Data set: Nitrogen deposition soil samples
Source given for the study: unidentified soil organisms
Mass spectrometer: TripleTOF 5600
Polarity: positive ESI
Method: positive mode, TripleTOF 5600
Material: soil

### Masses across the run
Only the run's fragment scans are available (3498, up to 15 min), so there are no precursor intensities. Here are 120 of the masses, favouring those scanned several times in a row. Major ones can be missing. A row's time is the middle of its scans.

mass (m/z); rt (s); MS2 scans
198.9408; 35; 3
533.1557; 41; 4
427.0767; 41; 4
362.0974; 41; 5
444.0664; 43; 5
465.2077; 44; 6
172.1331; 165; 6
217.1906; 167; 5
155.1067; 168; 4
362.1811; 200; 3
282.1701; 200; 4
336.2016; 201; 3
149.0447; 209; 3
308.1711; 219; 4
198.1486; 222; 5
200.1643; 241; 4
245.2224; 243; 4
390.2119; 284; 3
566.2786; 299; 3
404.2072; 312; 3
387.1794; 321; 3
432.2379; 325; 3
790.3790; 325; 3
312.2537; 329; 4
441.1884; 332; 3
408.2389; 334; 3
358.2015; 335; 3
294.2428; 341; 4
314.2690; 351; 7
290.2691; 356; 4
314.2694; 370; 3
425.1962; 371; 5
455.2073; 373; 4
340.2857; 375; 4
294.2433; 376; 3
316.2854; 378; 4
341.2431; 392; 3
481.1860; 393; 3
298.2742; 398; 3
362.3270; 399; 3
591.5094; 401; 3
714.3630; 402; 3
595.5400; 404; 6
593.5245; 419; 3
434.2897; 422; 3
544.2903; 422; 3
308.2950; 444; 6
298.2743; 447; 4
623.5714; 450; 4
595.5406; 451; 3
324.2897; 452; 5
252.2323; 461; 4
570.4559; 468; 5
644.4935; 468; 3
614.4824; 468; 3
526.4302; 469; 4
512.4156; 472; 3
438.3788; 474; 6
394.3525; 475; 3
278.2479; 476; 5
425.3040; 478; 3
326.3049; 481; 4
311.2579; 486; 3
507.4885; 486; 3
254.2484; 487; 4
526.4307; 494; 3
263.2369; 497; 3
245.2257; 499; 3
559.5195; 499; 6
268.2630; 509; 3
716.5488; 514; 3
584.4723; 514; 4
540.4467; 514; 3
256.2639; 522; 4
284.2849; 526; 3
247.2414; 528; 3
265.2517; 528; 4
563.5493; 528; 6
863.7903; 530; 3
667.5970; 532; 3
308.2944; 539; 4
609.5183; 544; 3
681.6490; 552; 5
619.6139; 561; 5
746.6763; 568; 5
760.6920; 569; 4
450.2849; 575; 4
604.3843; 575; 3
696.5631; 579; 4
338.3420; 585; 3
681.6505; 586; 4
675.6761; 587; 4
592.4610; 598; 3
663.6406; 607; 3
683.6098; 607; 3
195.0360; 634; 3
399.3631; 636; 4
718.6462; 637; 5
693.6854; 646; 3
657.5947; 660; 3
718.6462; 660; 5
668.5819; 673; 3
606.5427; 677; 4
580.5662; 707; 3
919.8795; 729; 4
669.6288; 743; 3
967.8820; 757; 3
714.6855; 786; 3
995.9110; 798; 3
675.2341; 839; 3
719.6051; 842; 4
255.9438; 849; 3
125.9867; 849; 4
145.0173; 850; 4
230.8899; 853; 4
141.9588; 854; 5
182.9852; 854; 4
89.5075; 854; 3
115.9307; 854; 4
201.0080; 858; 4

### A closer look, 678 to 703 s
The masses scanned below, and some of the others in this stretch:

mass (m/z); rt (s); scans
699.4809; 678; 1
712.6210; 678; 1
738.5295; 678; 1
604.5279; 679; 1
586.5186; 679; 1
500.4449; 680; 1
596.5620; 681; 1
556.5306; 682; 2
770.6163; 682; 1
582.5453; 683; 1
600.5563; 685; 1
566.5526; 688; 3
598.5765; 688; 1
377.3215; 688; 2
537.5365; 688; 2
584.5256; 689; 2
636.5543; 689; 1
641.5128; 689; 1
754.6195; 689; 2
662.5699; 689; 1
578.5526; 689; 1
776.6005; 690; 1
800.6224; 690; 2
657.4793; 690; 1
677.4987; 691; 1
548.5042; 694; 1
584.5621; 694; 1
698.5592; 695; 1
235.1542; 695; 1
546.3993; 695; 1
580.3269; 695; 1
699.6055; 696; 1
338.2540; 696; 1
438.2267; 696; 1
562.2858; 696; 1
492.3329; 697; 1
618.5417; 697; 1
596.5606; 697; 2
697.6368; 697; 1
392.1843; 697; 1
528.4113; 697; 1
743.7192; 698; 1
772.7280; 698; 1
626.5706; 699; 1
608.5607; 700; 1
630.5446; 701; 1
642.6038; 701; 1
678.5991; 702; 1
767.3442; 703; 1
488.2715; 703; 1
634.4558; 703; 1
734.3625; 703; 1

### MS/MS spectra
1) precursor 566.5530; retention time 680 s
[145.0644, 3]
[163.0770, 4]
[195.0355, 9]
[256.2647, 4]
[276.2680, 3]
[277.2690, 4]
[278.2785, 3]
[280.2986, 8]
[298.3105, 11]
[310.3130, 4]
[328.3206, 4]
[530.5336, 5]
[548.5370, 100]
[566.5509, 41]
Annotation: Likely formula C36H71NO3 ([M+H]+, ion C36H72NO3+). Confidence 0.91. Class: Sphingolipids.
Fragment ions: m/z 256.2647 C16H34NO+; m/z 280.2986 C19H38N+; m/z 298.3105 C19H40NO+; m/z 530.5336 C36H68NO+ (2 H2O lost); m/z 548.5370 C36H70NO2+ (H2O lost); m/z 566.5509 C36H72NO3+ (precursor)

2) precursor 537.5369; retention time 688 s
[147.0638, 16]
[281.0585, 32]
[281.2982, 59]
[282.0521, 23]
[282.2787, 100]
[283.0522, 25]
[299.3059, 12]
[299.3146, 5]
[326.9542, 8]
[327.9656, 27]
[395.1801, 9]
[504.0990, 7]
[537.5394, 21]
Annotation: Ion formula probably C34H69N2O2+. Confidence 0.52.
Fragment ions: m/z 281.2982 C18H37N2+; m/z 282.2787 C18H36NO+; m/z 299.3059 C18H39N2O+; m/z 537.5394 C34H69N2O2+ (precursor)
Chance of each structure for C34H68N2O2 [M+H]+: 35% N-[2-(hexadecanoylamino)ethyl]hexadecanamide, CCCCCCCCCCCCCCCC(=O)NCCNC(=O)CCCCCCCCCCCCCCC; 5% 2-hexyl-N-[2-(2-hexyldecanoylamino)ethyl]decanamide, CCCCCCCCC(CCCCCC)C(=O)NCCNC(=O)C(CCCCCC)CCCCCCCC; 60% something else

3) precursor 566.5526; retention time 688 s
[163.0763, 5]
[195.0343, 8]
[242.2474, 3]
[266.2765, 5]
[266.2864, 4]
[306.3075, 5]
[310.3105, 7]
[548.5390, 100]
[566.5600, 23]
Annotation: Likely formula C36H71NO3 ([M+H]+, ion C36H72NO3+). Confidence 0.96. Class: Sphingolipids.
Fragment ions: m/z 266.2864 C18H36N+; m/z 310.3105 C20H40NO+; m/z 548.5390 C36H70NO2+ (H2O lost)

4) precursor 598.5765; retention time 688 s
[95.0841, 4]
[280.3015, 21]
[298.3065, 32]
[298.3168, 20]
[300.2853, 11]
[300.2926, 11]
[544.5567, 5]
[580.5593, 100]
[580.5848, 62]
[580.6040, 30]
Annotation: Ion formula probably C37H76NO4+. This scan alone may not settle the call.

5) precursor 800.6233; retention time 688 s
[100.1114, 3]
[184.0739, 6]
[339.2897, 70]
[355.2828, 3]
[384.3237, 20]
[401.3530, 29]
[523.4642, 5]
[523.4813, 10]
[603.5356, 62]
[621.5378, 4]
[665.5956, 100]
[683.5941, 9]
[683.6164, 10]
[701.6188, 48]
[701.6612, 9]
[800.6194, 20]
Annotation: Formula only (level 4): ion C45H86NO10+; adduct uncertain.
Fragment ions: m/z 339.2897 C21H39O3+; m/z 603.5356 C39H71O4+ (C6H15NO6 lost); m/z 683.6164 C42H83O6+ (C3H3NO4 lost); m/z 800.6194 C45H86NO10+ (precursor)

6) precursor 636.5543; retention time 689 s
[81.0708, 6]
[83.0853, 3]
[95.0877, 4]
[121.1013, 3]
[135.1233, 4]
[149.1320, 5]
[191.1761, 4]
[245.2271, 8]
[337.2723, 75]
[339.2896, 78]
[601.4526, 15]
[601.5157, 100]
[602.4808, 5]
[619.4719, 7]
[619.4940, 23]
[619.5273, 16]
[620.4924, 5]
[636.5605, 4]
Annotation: Fragments are those of a diacylglycerol. Mass fits DG 18:1_18:2, C39H70O5, as [M+NH4]+.
Fragment ions: m/z 81.0708 C6H9+; m/z 149.1320 C11H17+; m/z 245.2271 C18H29+; m/z 337.2723 C21H37O3+; m/z 339.2896 C21H39O3+; m/z 601.5157 C39H69O4+ (H2O + NH3 lost); m/z 619.5273 C39H71O5+ (NH3 lost); m/z 636.5605 C39H74NO5+ (precursor)

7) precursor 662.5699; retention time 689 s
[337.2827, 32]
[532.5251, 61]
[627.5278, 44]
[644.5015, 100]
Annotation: Ion formula probably C41H76NO5+.

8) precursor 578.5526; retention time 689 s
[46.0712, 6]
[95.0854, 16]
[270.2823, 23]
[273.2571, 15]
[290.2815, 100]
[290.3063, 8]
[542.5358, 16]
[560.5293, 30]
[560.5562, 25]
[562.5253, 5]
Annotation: Ion formula probably C37H72NO3+. This scan alone may not settle the call.

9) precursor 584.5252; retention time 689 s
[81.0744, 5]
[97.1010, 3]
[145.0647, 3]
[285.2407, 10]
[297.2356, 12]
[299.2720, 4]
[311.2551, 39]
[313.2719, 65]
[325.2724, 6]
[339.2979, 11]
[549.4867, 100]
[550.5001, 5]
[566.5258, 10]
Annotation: Level 3: DG 16:0_16:1 | C35H66O5 | [M+NH4]+.
Fragment ions: m/z 285.2407 C17H33O3+; m/z 313.2719 C19H37O3+; m/z 325.2724 C20H37O3+; m/z 549.4867 C35H65O4+ (H2O + NH3 lost)

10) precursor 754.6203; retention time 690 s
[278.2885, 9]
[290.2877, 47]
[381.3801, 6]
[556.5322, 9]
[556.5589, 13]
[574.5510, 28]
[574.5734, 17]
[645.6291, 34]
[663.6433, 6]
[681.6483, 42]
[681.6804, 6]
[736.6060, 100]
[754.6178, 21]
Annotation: Likely the lipid HexCer 38:2;O2 (C44H83NO8, [M+H]+). Confidence 0.84.
Fragment ions: m/z 556.5322 C34H70NO4+ (C10H14O4 lost); m/z 574.5510 C38H72NO2+ (C6H12O6 lost); m/z 736.6060 C44H82NO7+ (H2O lost); m/z 754.6178 C44H84NO8+ (precursor)

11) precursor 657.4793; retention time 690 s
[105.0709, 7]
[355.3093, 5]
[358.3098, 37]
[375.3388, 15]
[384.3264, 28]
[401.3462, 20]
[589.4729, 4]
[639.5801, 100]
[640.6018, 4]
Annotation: Appears at about the same time as scan 6, and together they fit one molecule, C39H70O5, as [M+NH4]+ there and [M+K]+ here. The ion is then C39H70KO5+.

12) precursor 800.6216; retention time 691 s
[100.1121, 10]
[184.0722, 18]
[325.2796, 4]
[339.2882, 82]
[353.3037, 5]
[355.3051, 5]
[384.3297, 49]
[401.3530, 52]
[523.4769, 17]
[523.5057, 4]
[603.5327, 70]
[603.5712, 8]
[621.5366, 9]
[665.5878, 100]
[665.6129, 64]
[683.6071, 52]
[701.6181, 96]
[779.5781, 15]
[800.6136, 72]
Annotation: Level 4: C45H86NO10+.
Fragment ions: m/z 100.1121 C6H14N+; m/z 339.2882 C21H39O3+; m/z 353.3037 C22H41O3+; m/z 384.3297 C26H42NO+; m/z 523.4769 C33H63O4+; m/z 603.5327 C39H71O4+ (C6H15NO6 lost); m/z 603.5712 C40H75O3+ (C5H11NO7 lost); m/z 621.5366 C35H73O8+ (C10H13NO2 lost); m/z 665.6129 C42H81O5+ (C3H5NO5 lost)

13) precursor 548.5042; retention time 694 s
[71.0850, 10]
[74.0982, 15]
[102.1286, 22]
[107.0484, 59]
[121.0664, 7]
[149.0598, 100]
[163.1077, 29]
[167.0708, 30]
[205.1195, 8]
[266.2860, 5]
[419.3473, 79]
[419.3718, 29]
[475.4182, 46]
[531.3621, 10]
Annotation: Ion formula C35H66NO3+; adduct and structure open. Confidence 0.99.
Fragment ions: m/z 71.0850 C5H11+; m/z 107.0484 C7H7O+; m/z 121.0664 C8H9O+; m/z 149.0598 C9H9O2+; m/z 167.0708 C9H11O3+; m/z 266.2860 C18H36N+; m/z 475.4182 C31H55O3+ (C4H11N lost)

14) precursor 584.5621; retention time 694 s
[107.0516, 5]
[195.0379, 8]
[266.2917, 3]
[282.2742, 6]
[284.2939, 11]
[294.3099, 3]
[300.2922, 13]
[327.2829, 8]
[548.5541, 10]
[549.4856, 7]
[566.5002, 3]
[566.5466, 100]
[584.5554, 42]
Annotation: Tentatively the lipid Cer 36:0;O3 (C36H73NO4, [M+H]+). This scan alone may not settle the call. Confidence 0.54.
Fragment ions: m/z 284.2939 C18H38NO+; m/z 300.2922 C18H38NO2+; m/z 566.5466 C36H72NO3+ (H2O lost); m/z 584.5554 C36H74NO4+ (precursor)

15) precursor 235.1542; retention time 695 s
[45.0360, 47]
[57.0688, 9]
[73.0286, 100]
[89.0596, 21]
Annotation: Likely formula C11H22O5 ([M+H]+, ion C11H23O5+). Confidence 0.99. Class: Carboxylic acids and derivatives.
Fragment ions: m/z 57.0688 C4H9+ (C7H14O5 lost); m/z 73.0286 C3H5O2+ (C8H18O3 lost); m/z 89.0596 C4H9O2+ (C7H14O3 lost)
Chance of each structure for C11H22O5 [M+H]+: 29% 2-[2-(2-butoxyethoxy)ethoxy]ethyl formate, CCCCOCCOCCOCCOC=O; 71% something else

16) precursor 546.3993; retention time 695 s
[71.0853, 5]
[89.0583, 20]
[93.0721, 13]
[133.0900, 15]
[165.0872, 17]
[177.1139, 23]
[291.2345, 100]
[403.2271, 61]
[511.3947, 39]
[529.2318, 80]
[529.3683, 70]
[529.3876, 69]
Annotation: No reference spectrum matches. Formula: undetermined. Fragments with one fitting formula: 89.0583 C4H9O2+, 71.0853 C5H11+. Possible markers: 89.0583 (polyethylene glycol unit).

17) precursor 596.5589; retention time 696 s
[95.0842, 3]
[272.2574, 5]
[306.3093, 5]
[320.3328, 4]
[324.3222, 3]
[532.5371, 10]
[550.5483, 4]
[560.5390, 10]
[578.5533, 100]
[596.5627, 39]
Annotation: Level 4: C37H73NO4 | [M+H]+.
Fragment ions: m/z 272.2574 C16H34NO2+; m/z 320.3328 C22H42N+; m/z 560.5390 C37H70NO2+ (2 H2O lost); m/z 578.5533 C37H72NO3+ (H2O lost); m/z 596.5627 C37H74NO4+ (precursor)

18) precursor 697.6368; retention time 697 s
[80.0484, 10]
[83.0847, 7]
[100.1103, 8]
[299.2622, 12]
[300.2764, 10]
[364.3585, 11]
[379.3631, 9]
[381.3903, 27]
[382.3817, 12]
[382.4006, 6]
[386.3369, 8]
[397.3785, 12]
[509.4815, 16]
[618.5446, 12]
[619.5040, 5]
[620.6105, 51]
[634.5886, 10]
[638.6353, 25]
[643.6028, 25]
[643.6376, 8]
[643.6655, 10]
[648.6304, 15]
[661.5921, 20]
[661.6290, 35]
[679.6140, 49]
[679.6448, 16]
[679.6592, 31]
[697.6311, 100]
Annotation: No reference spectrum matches. Formula: undetermined. Mass differences fit 3 H2O to 643.6028. Fragments with one fitting formula: 83.0847 C6H11+.

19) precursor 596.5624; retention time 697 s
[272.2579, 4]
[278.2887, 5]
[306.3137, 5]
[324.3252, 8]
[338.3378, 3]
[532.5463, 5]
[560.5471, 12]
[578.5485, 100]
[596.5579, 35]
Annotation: [M+H]+ of Cer 37:1;O3, C37H73NO4. Confidence 0.94.
Fragment ions: m/z 306.3137 C21H40N+; m/z 324.3252 C21H42NO+; m/z 532.5463 C36H70NO+ (CH2O2 + H2O lost); m/z 578.5485 C37H72NO3+ (H2O lost); m/z 596.5579 C37H74NO4+ (precursor)

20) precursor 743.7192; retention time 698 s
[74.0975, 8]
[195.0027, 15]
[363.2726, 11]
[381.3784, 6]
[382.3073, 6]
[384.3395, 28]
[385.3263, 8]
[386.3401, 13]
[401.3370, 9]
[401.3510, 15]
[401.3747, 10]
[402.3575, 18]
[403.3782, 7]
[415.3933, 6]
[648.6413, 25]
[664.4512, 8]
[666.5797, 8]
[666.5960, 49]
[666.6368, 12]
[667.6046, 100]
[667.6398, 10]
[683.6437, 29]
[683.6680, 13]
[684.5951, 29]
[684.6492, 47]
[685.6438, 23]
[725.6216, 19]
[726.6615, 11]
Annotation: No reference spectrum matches. Formula: undetermined. Mass differences fit C3H9N to 684.6492. Fragments with one fitting formula: 74.0975 C4H12N+.

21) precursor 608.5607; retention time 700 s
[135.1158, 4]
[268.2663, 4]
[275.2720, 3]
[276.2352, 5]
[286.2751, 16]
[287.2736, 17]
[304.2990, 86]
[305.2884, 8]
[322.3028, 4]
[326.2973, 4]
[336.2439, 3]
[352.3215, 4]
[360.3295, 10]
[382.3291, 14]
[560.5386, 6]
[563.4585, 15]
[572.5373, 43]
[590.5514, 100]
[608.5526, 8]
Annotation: Ion formula C38H74NO4+; adduct and structure open. Confidence 1.00.
Fragment ions: m/z 268.2663 C17H34NO+; m/z 276.2352 C18H30NO+; m/z 286.2751 C17H36NO2+; m/z 287.2736 C21H35+; m/z 304.2990 C21H38N+; m/z 382.3291 C23H44NO3+; m/z 560.5386 C37H70NO2+ (CH4O2 lost); m/z 572.5373 C38H70NO2+ (2 H2O lost); m/z 590.5514 C38H72NO3+ (H2O lost)

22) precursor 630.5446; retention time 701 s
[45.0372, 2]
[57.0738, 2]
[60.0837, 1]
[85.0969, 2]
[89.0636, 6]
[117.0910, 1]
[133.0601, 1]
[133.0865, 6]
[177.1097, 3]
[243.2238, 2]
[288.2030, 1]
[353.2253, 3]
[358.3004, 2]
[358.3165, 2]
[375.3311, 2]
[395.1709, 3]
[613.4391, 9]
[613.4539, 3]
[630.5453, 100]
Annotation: Ion formula C38H73NNaO4+; adduct and structure open. Another ion of the same compound would help confirm this.

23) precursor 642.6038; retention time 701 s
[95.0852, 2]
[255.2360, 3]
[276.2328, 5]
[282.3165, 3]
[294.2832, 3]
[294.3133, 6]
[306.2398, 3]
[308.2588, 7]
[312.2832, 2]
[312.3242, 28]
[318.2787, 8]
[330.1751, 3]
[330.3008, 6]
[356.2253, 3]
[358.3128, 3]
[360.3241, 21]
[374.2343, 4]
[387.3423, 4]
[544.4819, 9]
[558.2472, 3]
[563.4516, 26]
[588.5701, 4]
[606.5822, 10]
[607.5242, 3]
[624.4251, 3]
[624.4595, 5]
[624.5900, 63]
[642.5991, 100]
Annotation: [M+H]+ of Cer 39:0;O4, C39H79NO5. Confidence 0.93.
Fragment ions: m/z 276.2328 C18H30NO+; m/z 282.3165 C19H40N+; m/z 294.3133 C20H40N+; m/z 308.2588 C19H34NO2+; m/z 312.3242 C20H42NO+; m/z 318.2787 C21H36NO+; m/z 330.3008 C19H40NO3+; m/z 588.5701 C39H74NO2+ (3 H2O lost); m/z 606.5822 C39H76NO3+ (2 H2O lost); m/z 624.5900 C39H78NO4+ (H2O lost); m/z 642.5991 C39H80NO5+ (precursor)

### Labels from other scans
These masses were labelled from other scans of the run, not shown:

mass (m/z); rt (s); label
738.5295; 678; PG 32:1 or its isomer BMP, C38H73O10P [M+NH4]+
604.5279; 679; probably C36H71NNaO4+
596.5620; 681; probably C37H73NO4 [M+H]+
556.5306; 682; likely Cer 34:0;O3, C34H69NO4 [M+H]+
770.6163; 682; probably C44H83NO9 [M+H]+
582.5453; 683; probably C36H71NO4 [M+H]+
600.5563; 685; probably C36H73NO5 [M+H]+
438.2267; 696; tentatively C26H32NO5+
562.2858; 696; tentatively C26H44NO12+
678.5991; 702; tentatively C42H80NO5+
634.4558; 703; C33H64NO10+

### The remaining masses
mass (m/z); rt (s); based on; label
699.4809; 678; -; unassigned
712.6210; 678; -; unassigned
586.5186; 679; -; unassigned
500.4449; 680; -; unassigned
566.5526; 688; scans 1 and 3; probably C36H71NO3 [M+H]+
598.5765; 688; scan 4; tentatively C37H76NO4+
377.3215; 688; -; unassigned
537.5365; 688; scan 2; tentatively C34H69N2O2+
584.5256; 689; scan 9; DG 16:0_16:1, C35H66O5 [M+NH4]+
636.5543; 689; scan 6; DG 18:1_18:2, C39H70O5 [M+NH4]+
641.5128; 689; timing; probably [M+Na]+ of the molecule that gives 636.5543 (DG 18:1_18:2)
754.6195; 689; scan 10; likely HexCer 38:2;O2, C44H83NO8 [M+H]+
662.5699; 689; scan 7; tentatively C41H76NO5+
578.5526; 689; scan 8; tentatively C37H72NO3+
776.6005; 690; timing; probably [M+Na]+ of the molecule that gives 754.6195 (likely HexCer 38:2;O2)
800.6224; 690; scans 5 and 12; C45H86NO10+
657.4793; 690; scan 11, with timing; probably [M+K]+ of the molecule that gives 636.5543 (DG 18:1_18:2)
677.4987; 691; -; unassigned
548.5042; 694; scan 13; C35H66NO3+
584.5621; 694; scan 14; tentatively Cer 36:0;O3, C36H73NO4 [M+H]+
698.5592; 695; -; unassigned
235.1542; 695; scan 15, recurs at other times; probably C11H22O5 [M+H]+ (perhaps background, or a peak's tail)
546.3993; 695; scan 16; unassigned
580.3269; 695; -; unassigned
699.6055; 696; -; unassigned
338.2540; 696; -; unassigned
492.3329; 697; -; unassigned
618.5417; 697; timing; probably [M+Na]+ of the molecule that gives 596.5606 (Cer 37:1;O3)
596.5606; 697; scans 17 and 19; Cer 37:1;O3, C37H73NO4 [M+H]+
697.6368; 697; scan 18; unassigned
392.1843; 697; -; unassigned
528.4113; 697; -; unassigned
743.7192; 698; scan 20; unassigned
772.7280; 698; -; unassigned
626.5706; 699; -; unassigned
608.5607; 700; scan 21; C38H74NO4+
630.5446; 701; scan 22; probably C38H73NNaO4+
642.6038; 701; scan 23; Cer 39:0;O4, C39H79NO5 [M+H]+
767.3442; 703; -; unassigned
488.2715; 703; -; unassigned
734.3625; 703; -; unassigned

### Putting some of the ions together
- At 689 s, 3 masses probably come from one molecule, DG 18:1_18:2 (C39H70O5): 636.5543 [M+NH4]+, 641.5128 [M+Na]+ and 657.4793 [M+K]+.
- At 689 s, 2 masses probably come from one molecule, likely HexCer 38:2;O2 (C44H83NO8): 754.6195 [M+H]+ and 776.6005 [M+Na]+.
- At 697 s, 2 masses probably come from one molecule, Cer 37:1;O3 (C37H73NO4): 596.5606 [M+H]+ and 618.5417 [M+Na]+.